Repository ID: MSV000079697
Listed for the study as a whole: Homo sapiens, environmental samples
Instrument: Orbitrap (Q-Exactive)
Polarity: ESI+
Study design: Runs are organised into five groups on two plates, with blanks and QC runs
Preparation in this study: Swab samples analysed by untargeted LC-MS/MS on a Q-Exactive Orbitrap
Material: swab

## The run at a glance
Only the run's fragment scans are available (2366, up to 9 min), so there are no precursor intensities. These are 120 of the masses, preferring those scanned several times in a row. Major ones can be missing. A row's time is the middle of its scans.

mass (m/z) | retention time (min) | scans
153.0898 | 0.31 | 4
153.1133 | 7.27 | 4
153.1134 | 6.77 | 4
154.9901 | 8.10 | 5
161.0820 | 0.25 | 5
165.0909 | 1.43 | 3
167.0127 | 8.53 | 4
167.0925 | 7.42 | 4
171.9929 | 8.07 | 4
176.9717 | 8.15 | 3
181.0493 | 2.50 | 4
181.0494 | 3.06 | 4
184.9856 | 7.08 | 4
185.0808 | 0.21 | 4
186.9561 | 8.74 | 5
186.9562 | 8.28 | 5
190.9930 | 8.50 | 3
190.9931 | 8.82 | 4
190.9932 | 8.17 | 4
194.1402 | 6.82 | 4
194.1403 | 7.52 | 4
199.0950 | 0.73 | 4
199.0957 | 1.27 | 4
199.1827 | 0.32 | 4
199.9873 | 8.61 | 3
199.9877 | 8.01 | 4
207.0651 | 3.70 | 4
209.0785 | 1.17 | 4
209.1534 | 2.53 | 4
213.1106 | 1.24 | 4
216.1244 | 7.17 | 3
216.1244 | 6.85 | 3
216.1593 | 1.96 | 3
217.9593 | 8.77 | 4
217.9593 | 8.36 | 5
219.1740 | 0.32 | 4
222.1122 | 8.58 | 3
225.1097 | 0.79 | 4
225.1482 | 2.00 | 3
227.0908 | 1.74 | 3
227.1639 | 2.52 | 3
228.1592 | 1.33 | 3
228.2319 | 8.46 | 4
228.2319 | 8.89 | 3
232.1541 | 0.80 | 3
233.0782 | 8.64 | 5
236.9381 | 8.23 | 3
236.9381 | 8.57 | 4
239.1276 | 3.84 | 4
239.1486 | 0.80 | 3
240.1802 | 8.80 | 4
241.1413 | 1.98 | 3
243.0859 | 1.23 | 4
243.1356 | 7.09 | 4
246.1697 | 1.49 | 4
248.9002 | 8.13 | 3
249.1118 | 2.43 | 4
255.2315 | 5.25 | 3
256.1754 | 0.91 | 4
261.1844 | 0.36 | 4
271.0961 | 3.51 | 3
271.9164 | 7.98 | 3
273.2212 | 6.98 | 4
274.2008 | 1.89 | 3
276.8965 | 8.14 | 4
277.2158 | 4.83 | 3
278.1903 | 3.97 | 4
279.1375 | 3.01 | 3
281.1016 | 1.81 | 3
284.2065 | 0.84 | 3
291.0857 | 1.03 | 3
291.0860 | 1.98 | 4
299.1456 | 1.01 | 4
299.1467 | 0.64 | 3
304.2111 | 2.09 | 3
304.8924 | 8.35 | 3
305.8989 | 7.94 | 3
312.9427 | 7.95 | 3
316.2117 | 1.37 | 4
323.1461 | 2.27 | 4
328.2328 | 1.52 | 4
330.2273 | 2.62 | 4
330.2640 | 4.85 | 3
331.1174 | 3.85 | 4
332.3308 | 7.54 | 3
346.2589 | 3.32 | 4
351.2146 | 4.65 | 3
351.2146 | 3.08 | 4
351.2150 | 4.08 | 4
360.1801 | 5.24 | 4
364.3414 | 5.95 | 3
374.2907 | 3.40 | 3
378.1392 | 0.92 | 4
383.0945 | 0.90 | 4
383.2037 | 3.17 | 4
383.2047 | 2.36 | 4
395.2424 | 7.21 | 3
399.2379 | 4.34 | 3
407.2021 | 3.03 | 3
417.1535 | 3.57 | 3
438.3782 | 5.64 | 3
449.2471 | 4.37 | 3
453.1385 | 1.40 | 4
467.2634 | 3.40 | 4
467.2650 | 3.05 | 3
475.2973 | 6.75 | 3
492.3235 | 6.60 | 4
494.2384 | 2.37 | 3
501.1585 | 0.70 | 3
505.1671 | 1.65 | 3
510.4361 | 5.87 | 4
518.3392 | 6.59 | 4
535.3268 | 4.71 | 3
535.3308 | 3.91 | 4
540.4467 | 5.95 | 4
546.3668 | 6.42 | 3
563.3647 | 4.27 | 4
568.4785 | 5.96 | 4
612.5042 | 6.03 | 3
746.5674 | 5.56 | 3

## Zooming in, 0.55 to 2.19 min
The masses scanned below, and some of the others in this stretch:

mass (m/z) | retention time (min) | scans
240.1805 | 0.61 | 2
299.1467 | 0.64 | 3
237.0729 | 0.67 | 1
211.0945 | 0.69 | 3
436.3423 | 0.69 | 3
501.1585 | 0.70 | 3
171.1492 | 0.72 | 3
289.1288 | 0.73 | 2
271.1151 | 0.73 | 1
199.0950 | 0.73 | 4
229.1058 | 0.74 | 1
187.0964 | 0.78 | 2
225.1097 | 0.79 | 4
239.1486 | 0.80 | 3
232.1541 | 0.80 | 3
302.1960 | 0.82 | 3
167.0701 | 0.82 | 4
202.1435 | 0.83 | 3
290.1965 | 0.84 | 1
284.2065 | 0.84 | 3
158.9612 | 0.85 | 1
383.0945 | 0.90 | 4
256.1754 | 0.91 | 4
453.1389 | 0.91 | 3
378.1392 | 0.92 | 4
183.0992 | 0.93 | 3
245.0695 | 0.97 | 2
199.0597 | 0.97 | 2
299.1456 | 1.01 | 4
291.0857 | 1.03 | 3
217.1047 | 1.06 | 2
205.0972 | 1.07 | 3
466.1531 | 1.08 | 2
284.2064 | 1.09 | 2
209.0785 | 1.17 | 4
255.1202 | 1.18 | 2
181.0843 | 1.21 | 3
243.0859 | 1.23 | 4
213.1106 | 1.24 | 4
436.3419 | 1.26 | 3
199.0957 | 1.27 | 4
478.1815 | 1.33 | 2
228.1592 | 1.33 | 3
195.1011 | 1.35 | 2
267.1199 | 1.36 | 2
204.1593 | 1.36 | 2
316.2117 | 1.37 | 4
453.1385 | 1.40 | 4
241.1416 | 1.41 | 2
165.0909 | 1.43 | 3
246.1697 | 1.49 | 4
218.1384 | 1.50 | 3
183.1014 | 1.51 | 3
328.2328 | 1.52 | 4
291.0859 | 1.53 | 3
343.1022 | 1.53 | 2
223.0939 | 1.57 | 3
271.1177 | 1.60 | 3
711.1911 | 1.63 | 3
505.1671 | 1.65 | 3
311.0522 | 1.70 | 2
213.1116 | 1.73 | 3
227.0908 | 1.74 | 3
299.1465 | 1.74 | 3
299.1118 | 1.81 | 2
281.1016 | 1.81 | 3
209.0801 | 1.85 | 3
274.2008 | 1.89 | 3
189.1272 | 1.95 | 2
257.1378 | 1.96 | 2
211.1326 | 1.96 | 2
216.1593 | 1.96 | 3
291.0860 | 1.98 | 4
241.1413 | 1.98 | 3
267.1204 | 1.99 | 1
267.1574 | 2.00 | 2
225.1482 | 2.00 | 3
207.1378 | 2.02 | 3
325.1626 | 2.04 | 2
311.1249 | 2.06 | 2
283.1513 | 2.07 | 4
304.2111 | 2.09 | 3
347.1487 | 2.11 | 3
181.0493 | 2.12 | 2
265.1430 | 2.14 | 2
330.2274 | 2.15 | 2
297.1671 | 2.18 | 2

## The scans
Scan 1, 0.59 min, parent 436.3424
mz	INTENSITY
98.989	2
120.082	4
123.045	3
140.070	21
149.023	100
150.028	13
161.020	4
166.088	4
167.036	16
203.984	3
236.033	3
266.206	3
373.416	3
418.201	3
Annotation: Tentative composition C26H46NO4+. Class: Benzene and substituted derivatives.
Fragment ions:
120.082 C8H10N+
140.070 C7H10NO2+
149.023 C8H5O3+

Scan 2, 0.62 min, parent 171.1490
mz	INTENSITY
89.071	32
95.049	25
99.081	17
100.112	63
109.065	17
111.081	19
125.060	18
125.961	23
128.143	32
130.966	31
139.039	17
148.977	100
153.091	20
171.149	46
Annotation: Tentative composition C9H19N2O+. This scan alone may not settle the call. Much of the strong signal is not assigned to this ion.

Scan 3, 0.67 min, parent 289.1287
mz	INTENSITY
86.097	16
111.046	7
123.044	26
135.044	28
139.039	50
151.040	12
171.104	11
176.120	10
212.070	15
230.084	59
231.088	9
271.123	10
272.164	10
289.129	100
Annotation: Ion C14H17N4O3+, likely [M+H]+ of C14H16N4O3; structure open.
Fragment ions:
86.097 C5H12N+
123.044 C7H7O2+
135.044 C8H7O2+
139.039 C7H7O3+
151.040 C8H7O3+
171.104 C12H13N+•
176.120 C12H16O+•
212.070 C13H10NO2+
289.129 C14H17N4O3+ (precursor)

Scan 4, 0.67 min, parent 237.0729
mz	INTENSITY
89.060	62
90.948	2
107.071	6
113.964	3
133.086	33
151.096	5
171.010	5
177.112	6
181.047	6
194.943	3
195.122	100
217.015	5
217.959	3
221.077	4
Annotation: Tentative composition C10H14NaO5+. Another ion of the same compound would help confirm this. Much of the strong signal is not assigned to this ion.

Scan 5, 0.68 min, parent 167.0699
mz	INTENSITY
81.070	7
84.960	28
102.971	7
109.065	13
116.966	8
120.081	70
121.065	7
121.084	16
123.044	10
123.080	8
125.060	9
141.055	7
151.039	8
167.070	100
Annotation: Losses from the precursor: C2H2O to 125.060. By mass alone: 141.055 C7H9O3+, 125.060 C7H9O2+, 123.044 C7H7O2+, 121.065 C8H9O+, 109.065 C7H9O+, 81.070 C6H9+.

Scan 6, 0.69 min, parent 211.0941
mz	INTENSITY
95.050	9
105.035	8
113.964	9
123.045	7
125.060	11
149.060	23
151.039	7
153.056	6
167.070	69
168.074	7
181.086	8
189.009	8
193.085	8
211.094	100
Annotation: Tentative composition C9H16NaO4+. This scan alone may not settle the call.

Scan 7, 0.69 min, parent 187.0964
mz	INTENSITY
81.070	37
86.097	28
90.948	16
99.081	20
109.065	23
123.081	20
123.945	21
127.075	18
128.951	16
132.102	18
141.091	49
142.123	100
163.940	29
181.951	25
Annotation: Losses from the precursor: CH2O2 to 141.091, C2H4O2 to 127.075. By mass alone: 141.091 C8H13O2+, 127.075 C7H11O2+, 109.065 C7H9O+, 99.081 C6H11O+, 81.070 C6H9+.

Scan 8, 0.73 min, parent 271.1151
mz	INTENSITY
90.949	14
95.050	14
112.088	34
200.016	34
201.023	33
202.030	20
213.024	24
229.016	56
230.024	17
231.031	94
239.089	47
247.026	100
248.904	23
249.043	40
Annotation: Losses from the precursor: CH4O to 239.089.

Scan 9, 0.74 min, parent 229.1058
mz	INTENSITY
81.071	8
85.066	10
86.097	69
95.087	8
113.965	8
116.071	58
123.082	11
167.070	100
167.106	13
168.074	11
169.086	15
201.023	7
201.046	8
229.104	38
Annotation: Losses from the precursor: C2H4O2 to 169.086. By mass alone: 86.097 C5H12N+. Commonly read as 86.097 (leucine or isoleucine immonium), though other structures fit.

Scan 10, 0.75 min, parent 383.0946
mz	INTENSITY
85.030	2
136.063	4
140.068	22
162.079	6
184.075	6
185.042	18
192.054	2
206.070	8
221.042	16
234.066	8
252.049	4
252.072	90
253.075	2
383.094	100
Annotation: Tentative composition C15H20NaO10+.

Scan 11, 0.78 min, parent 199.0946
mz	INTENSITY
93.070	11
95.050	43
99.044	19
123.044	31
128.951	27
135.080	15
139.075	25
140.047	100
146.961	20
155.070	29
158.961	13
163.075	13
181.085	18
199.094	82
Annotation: Losses from the precursor: H2O to 181.085. By mass alone: 135.080 C9H11O+, 123.044 C7H7O2+.

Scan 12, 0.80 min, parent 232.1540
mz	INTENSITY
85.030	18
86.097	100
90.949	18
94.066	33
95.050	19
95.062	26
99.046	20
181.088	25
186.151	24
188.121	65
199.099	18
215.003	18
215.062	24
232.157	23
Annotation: The ion is C11H22NO4+.

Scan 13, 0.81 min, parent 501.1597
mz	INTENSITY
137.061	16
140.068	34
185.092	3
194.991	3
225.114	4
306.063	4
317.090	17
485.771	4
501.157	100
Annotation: Tentative composition C20H30NaO13+. This scan alone may not settle the call.

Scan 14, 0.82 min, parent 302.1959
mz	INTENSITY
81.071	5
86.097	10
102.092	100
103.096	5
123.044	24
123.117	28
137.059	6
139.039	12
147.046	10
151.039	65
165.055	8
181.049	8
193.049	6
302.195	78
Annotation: Tentatively CC1(C)CC(OC(=O)CCC(=O)O)CC(C)(C)N1CCO (C15H27NO5, [M+H]+).
Fragment ions:
86.097 C5H12N+
102.092 C5H12NO+
123.044 C7H7O2+
123.117 C9H15+
137.059 C8H9O2+
139.039 C7H7O3+
151.039 C8H7O3+
165.055 C9H9O3+
302.195 C15H28NO5+ (precursor)
Chance of each structure for C15H27NO5 [M+H]+:
CC1(C)CC(OC(=O)CCC(=O)O)CC(C)(C)N1CCO (70%)
other (30%)

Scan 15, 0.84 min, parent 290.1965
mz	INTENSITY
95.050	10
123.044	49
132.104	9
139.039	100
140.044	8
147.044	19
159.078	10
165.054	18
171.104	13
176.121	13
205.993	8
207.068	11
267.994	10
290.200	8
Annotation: Unassigned.

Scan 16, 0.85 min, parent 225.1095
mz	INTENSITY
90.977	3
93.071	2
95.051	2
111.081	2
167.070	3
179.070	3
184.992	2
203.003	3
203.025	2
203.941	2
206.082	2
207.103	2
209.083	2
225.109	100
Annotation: Tentative composition C10H18NaO4+. This scan alone may not settle the call.

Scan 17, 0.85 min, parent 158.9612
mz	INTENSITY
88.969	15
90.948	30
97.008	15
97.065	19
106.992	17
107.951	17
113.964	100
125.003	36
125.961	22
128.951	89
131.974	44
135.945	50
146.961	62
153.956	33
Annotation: Likely inorganic or metal-containing ion.

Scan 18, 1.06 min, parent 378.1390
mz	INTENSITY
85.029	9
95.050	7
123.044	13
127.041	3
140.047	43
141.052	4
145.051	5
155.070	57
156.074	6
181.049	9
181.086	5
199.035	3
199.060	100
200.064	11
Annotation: [M+NH4]+ of C15H20O10: Glucosyringic acid, COc1cc(C(=O)O)cc(OC)c1OC1OC(CO)C(O)C(O)C1O, or an isomer much like it.
Fragment ions:
85.029 C4H5O2+
123.044 C7H7O2+
140.047 C7H8O3+•
155.070 C8H11O3+
181.049 C9H9O4+
181.086 C10H13O3+
199.060 C9H11O5+
Chance of each structure for C15H20O10 [M+NH4]+:
Glucosyringic acid, COc1cc(C(=O)O)cc(OC)c1OC1OC(CO)C(O)C(O)C1O (40%)
Benzoic acid + 1O, 2MeO, O-Hex, COc1cc(C(=O)OC2OC(CO)C(O)C(O)C2O)cc(OC)c1O (12%)
other (48%)

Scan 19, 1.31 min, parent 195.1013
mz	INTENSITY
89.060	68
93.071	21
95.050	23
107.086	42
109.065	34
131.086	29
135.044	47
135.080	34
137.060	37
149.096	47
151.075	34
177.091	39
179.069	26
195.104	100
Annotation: Losses from the precursor: H2O to 177.091, CH2O2 to 149.096, C2H4O2 to 135.080, CH2O2 + H2O to 131.086. Formula candidates: C11H15O3+, score 0.93. Under C11H15O3+: assigned ions: 177.091 C11H13O2+, 151.075 C9H11O2+, 149.096 C10H13O+, 137.060 C8H9O2+, 135.080 C9H11O+, 135.044 C8H7O2+, 131.086 C10H11+, 109.065 C7H9O+, 107.086 C8H11+.

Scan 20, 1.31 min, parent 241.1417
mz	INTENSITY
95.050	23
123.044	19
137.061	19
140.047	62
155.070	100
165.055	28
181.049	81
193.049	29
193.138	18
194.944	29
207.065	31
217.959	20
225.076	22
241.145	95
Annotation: Losses from the precursor: CH4S to 193.138. By mass alone: 123.044 C7H7O2+.

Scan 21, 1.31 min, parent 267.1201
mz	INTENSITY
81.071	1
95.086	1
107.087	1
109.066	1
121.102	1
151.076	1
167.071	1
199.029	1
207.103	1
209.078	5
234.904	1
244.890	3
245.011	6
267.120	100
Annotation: Tentative composition C12H20NaO5+. This scan alone may not settle the call.

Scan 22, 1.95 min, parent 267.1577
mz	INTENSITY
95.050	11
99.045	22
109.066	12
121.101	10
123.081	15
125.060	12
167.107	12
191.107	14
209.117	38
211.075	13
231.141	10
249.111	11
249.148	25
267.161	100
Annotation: Ion C15H23O4+, likely [M+H]+ of C15H22O4; structure open.
Fragment ions:
95.050 C6H7O+
121.101 C9H13+
125.060 C7H9O2+
167.107 C10H15O2+
191.107 C12H15O2+
209.117 C12H17O3+
249.148 C15H21O3+
267.161 C15H23O4+ (precursor)

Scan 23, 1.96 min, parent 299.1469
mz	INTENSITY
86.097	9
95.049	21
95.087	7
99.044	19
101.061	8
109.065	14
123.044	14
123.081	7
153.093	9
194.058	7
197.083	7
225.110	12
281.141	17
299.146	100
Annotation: By mass alone: 109.065 C7H9O+, 99.044 C5H7O2+, 95.049 C6H7O+, 86.097 C5H12N+. Commonly read as 86.097 (leucine or isoleucine immonium), though other structures fit.

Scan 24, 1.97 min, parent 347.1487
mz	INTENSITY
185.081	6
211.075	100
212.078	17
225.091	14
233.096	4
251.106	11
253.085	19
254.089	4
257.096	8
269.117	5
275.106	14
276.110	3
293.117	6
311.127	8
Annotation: [M+H]+ of C19H22O6; a weak lead is Oc1ccc2cc1-c1cc(ccc1O)CC(O)C(O)CC(O)C(O)C2 or something close to it.
Fragment ions:
185.081 C9H13O4+
211.075 C14H11O2+
225.091 C15H13O2+
251.106 C17H15O2+
253.085 C16H13O3+
257.096 C19H13O+
269.117 C17H17O3+
275.106 C19H15O2+
293.117 C19H17O3+
311.127 C19H19O4+
Chance of each structure for C19H22O6 [M+H]+:
Oc1ccc2cc1-c1cc(ccc1O)CC(O)C(O)CC(O)C(O)C2 (35%)
Oc1ccc2cc1-c1cc(ccc1O)CC(O)C(O)C(O)CC(O)C2 (11%)
other (54%)

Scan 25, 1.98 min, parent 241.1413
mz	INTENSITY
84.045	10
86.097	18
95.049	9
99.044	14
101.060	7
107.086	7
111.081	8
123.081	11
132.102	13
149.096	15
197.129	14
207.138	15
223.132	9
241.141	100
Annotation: By mass alone: 149.096 C10H13O+, 132.102 C6H14NO2+, 101.060 C5H9O2+, 86.097 C5H12N+. Commonly read as 86.097 (leucine or isoleucine immonium), though other structures fit.

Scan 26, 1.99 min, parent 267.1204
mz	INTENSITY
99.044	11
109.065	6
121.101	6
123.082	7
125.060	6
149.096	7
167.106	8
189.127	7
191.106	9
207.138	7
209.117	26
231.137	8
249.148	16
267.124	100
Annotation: By mass alone: 125.060 C7H9O2+, 121.101 C9H13+, 109.065 C7H9O+, 99.044 C5H7O2+.

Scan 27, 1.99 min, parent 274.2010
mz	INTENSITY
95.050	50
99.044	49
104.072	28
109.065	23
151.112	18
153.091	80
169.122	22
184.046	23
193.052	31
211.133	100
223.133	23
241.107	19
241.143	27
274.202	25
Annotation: Ion C14H28NO4+, likely [M+NH4]+ of C14H24O4; structure open. Much of the strong signal is not assigned to this ion.

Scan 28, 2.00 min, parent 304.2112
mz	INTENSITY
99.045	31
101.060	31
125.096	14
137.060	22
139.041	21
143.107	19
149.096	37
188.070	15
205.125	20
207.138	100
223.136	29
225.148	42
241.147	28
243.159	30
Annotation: Ion C15H30NO5+, likely [M+NH4]+ of C15H26O5; structure open. This scan alone may not settle the call.
Fragment ions:
99.045 C5H7O2+
101.060 C5H9O2+
137.060 C8H9O2+
143.107 C8H15O2+
149.096 C10H13O+
207.138 C13H19O2+
225.148 C13H21O3+
243.159 C13H23O4+

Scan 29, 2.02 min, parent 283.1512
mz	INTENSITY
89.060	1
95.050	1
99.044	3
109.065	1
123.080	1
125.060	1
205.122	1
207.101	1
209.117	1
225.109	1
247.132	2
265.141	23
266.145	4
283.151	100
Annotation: Ion C13H24NaO5+, likely [M+Na]+ of C13H24O5; structure open.
Fragment ions:
89.060 C4H9O2+
95.050 C6H7O+
99.044 C5H7O2+
109.065 C7H9O+
125.060 C7H9O2+
205.122 C13H17O2+
209.117 C12H17O3+
225.109 C10H18NaO4+
265.141 C13H22NaO4+
283.151 C13H24NaO5+ (precursor)

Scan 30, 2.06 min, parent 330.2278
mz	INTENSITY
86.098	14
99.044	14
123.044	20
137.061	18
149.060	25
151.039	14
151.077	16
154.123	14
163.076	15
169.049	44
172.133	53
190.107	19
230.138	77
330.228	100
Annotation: Ion C17H32NO5+, likely [M+H]+ of C17H31NO5; structure open. This scan alone may not settle the call.
Fragment ions:
99.044 C5H7O2+
123.044 C7H7O2+
149.060 C9H9O2+
151.039 C8H7O3+
154.123 C9H16NO+
163.076 C10H11O2+
169.049 C8H9O4+
172.133 C9H18NO2+
190.107 C8H16NO4+
230.138 C11H20NO4+
330.228 C17H32NO5+ (precursor)
Chance of each structure for C17H31NO5 [M+H]+:
CCOC(=O)CCC(=O)OCCN1C(C)(C)CC(O)CC1(C)C (in silico) (11%)
CCOC(=O)CCC(=O)OC(C)N1C(C)(C)CC(O)CC1(C)C (6%)
other (83%)

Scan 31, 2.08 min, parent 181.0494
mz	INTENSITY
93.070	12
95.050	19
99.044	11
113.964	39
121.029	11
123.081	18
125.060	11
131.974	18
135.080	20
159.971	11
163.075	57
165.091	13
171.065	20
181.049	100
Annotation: The ion is C9H9O4+.

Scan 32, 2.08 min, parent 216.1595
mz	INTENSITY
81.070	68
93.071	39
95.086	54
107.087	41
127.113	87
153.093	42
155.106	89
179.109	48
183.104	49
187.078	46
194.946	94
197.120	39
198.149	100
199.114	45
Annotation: The ion is C11H22NO3+.

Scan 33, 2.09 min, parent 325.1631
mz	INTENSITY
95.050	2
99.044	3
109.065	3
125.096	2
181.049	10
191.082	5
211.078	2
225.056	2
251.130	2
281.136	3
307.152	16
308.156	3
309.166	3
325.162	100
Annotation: Tentative composition C15H26NaO6+. This scan alone may not settle the call.

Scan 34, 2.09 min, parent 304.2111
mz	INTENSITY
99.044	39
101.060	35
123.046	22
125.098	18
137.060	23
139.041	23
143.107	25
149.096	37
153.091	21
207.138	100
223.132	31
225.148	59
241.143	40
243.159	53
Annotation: Ion C15H30NO5+, likely [M+NH4]+ of C15H26O5; structure open. This scan alone may not settle the call.
Fragment ions:
99.044 C5H7O2+
101.060 C5H9O2+
137.060 C8H9O2+
143.107 C8H15O2+
149.096 C10H13O+
153.091 C9H13O2+
207.138 C13H19O2+
223.132 C13H19O3+
225.148 C13H21O3+
241.143 C13H21O4+
243.159 C13H23O4+

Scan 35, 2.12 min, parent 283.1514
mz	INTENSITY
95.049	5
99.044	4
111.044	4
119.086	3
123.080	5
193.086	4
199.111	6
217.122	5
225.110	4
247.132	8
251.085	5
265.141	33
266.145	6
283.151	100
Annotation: Tentative composition C13H24NaO5+. This scan alone may not settle the call.
Fragment ions:
95.049 C6H7O+
99.044 C5H7O2+
111.044 C6H7O2+
119.086 C9H11+
225.110 C10H18NaO4+
265.141 C13H22NaO4+
283.151 C13H24NaO5+ (precursor)

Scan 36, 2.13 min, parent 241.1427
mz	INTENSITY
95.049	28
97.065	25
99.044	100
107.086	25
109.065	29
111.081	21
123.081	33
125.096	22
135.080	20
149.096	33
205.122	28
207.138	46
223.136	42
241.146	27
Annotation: Ion C13H21O4+, likely [M+H]+ of C13H20O4; structure open.
Fragment ions:
95.049 C6H7O+
97.065 C6H9O+
99.044 C5H7O2+
107.086 C8H11+
109.065 C7H9O+
111.081 C7H11O+
135.080 C9H11O+
149.096 C10H13O+
205.122 C13H17O2+
241.146 C13H21O4+ (precursor)

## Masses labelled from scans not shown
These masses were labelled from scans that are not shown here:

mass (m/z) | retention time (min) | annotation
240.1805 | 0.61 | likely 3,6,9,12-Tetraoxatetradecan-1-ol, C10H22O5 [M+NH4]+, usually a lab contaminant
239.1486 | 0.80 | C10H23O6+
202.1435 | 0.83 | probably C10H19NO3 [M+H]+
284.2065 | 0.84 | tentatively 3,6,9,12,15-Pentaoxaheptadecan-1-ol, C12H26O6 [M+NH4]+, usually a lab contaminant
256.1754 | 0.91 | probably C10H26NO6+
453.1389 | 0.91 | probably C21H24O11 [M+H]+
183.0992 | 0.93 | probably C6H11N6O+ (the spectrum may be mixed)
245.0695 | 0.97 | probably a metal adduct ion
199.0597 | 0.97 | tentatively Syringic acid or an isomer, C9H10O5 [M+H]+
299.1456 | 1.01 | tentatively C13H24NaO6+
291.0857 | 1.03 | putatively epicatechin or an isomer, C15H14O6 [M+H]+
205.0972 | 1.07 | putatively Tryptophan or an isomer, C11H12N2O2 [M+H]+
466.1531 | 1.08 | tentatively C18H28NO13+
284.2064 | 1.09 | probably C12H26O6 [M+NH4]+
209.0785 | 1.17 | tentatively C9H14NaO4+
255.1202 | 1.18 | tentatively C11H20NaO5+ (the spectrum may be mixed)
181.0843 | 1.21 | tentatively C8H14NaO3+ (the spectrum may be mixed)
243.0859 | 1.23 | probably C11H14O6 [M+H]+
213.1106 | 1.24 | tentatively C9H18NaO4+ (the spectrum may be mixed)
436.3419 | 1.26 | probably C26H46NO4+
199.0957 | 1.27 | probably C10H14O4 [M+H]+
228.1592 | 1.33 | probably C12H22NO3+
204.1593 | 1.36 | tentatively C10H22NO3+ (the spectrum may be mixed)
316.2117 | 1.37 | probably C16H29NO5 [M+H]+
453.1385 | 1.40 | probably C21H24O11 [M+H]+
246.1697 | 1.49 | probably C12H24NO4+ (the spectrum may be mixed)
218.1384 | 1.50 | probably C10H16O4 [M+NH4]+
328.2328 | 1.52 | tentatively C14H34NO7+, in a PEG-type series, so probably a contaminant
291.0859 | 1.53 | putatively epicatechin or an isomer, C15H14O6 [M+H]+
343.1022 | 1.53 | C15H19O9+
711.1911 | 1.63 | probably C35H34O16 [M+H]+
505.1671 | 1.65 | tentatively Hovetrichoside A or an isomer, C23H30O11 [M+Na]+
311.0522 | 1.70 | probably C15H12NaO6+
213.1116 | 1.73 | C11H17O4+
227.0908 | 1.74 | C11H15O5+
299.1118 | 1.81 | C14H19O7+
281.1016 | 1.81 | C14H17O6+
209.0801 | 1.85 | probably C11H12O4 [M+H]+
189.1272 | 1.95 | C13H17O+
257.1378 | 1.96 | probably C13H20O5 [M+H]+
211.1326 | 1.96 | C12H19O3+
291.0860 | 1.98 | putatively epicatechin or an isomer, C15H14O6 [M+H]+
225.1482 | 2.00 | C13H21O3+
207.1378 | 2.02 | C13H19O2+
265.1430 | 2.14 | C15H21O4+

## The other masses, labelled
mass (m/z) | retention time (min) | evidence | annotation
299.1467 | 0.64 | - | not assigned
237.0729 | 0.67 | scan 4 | tentatively C10H14NaO5+ (the spectrum may be mixed)
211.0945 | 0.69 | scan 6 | tentatively C9H16NaO4+
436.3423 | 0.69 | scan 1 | tentatively C26H46NO4+
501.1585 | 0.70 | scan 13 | tentatively C20H30NaO13+
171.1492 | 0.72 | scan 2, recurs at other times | tentatively C9H19N2O+ (the spectrum may be mixed) (perhaps background, or a peak's tail)
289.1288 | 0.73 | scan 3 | probably C14H16N4O3 [M+H]+
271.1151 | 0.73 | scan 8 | not assigned
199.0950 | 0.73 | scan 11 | not assigned
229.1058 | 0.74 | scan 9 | not assigned
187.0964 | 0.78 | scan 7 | not assigned
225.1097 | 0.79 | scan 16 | tentatively C10H18NaO4+
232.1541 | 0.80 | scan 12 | probably C11H22NO4+
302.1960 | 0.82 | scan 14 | tentatively CC1(C)CC(OC(=O)CCC(=O)O)CC(C)(C)N1CCO, C15H27NO5 [M+H]+, usually a lab contaminant
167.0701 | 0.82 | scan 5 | not assigned
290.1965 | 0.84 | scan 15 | not assigned
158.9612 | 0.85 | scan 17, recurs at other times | probably an inorganic or metal-containing ion (perhaps background, or a peak's tail)
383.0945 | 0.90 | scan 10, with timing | probably [M+Na]+ of the molecule that gives 378.1392 (Glucosyringic acid or an isomer)
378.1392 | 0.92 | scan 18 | Glucosyringic acid or an isomer, C15H20O10 [M+NH4]+
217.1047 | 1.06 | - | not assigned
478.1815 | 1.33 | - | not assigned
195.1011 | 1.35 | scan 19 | not assigned
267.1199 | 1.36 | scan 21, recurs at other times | tentatively C12H20NaO5+ (perhaps background, or a peak's tail)
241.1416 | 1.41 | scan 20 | not assigned
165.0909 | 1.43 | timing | probably [M+H-2H2O]+ of the molecule that gives 218.1384 (C10H16O4)
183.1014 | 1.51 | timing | probably [M+H-H2O]+ of the molecule that gives 218.1384 (C10H16O4)
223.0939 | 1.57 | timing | probably [M+Na]+ of the molecule that gives 218.1384 (C10H16O4)
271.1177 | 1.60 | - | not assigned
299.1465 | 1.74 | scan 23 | not assigned
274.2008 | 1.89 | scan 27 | probably C14H24O4 [M+NH4]+ (the spectrum may be mixed)
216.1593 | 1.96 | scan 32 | probably C11H22NO3+
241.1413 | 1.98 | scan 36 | probably C13H20O4 [M+H]+
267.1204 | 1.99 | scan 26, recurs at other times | not assigned (perhaps background, or a peak's tail)
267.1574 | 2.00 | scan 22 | probably C15H22O4 [M+H]+
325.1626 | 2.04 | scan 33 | tentatively C15H26NaO6+
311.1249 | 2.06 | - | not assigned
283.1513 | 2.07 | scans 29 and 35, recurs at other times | probably C13H24O5 [M+Na]+ (perhaps background, or a peak's tail)
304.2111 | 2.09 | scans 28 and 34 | probably C15H26O5 [M+NH4]+
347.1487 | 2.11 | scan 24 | tentatively Oc1ccc2cc1-c1cc(ccc1O)CC(O)C(O)CC(O)C(O)C2 or an isomer, C19H22O6 [M+H]+
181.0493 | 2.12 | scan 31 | probably C9H9O4+
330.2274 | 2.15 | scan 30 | probably C17H31NO5 [M+H]+
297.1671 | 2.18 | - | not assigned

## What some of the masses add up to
- At 0.92 min, 2 masses probably come from one molecule, Glucosyringic acid or an isomer (C15H20O10): 378.1392 [M+NH4]+ and 383.0945 [M+Na]+.
- At 1.50 min, 4 masses probably come from one molecule, C10H16O4: 218.1384 [M+NH4]+, 223.0939 [M+Na]+, 183.1014 [M+H-H2O]+ and 165.0909 [M+H-2H2O]+.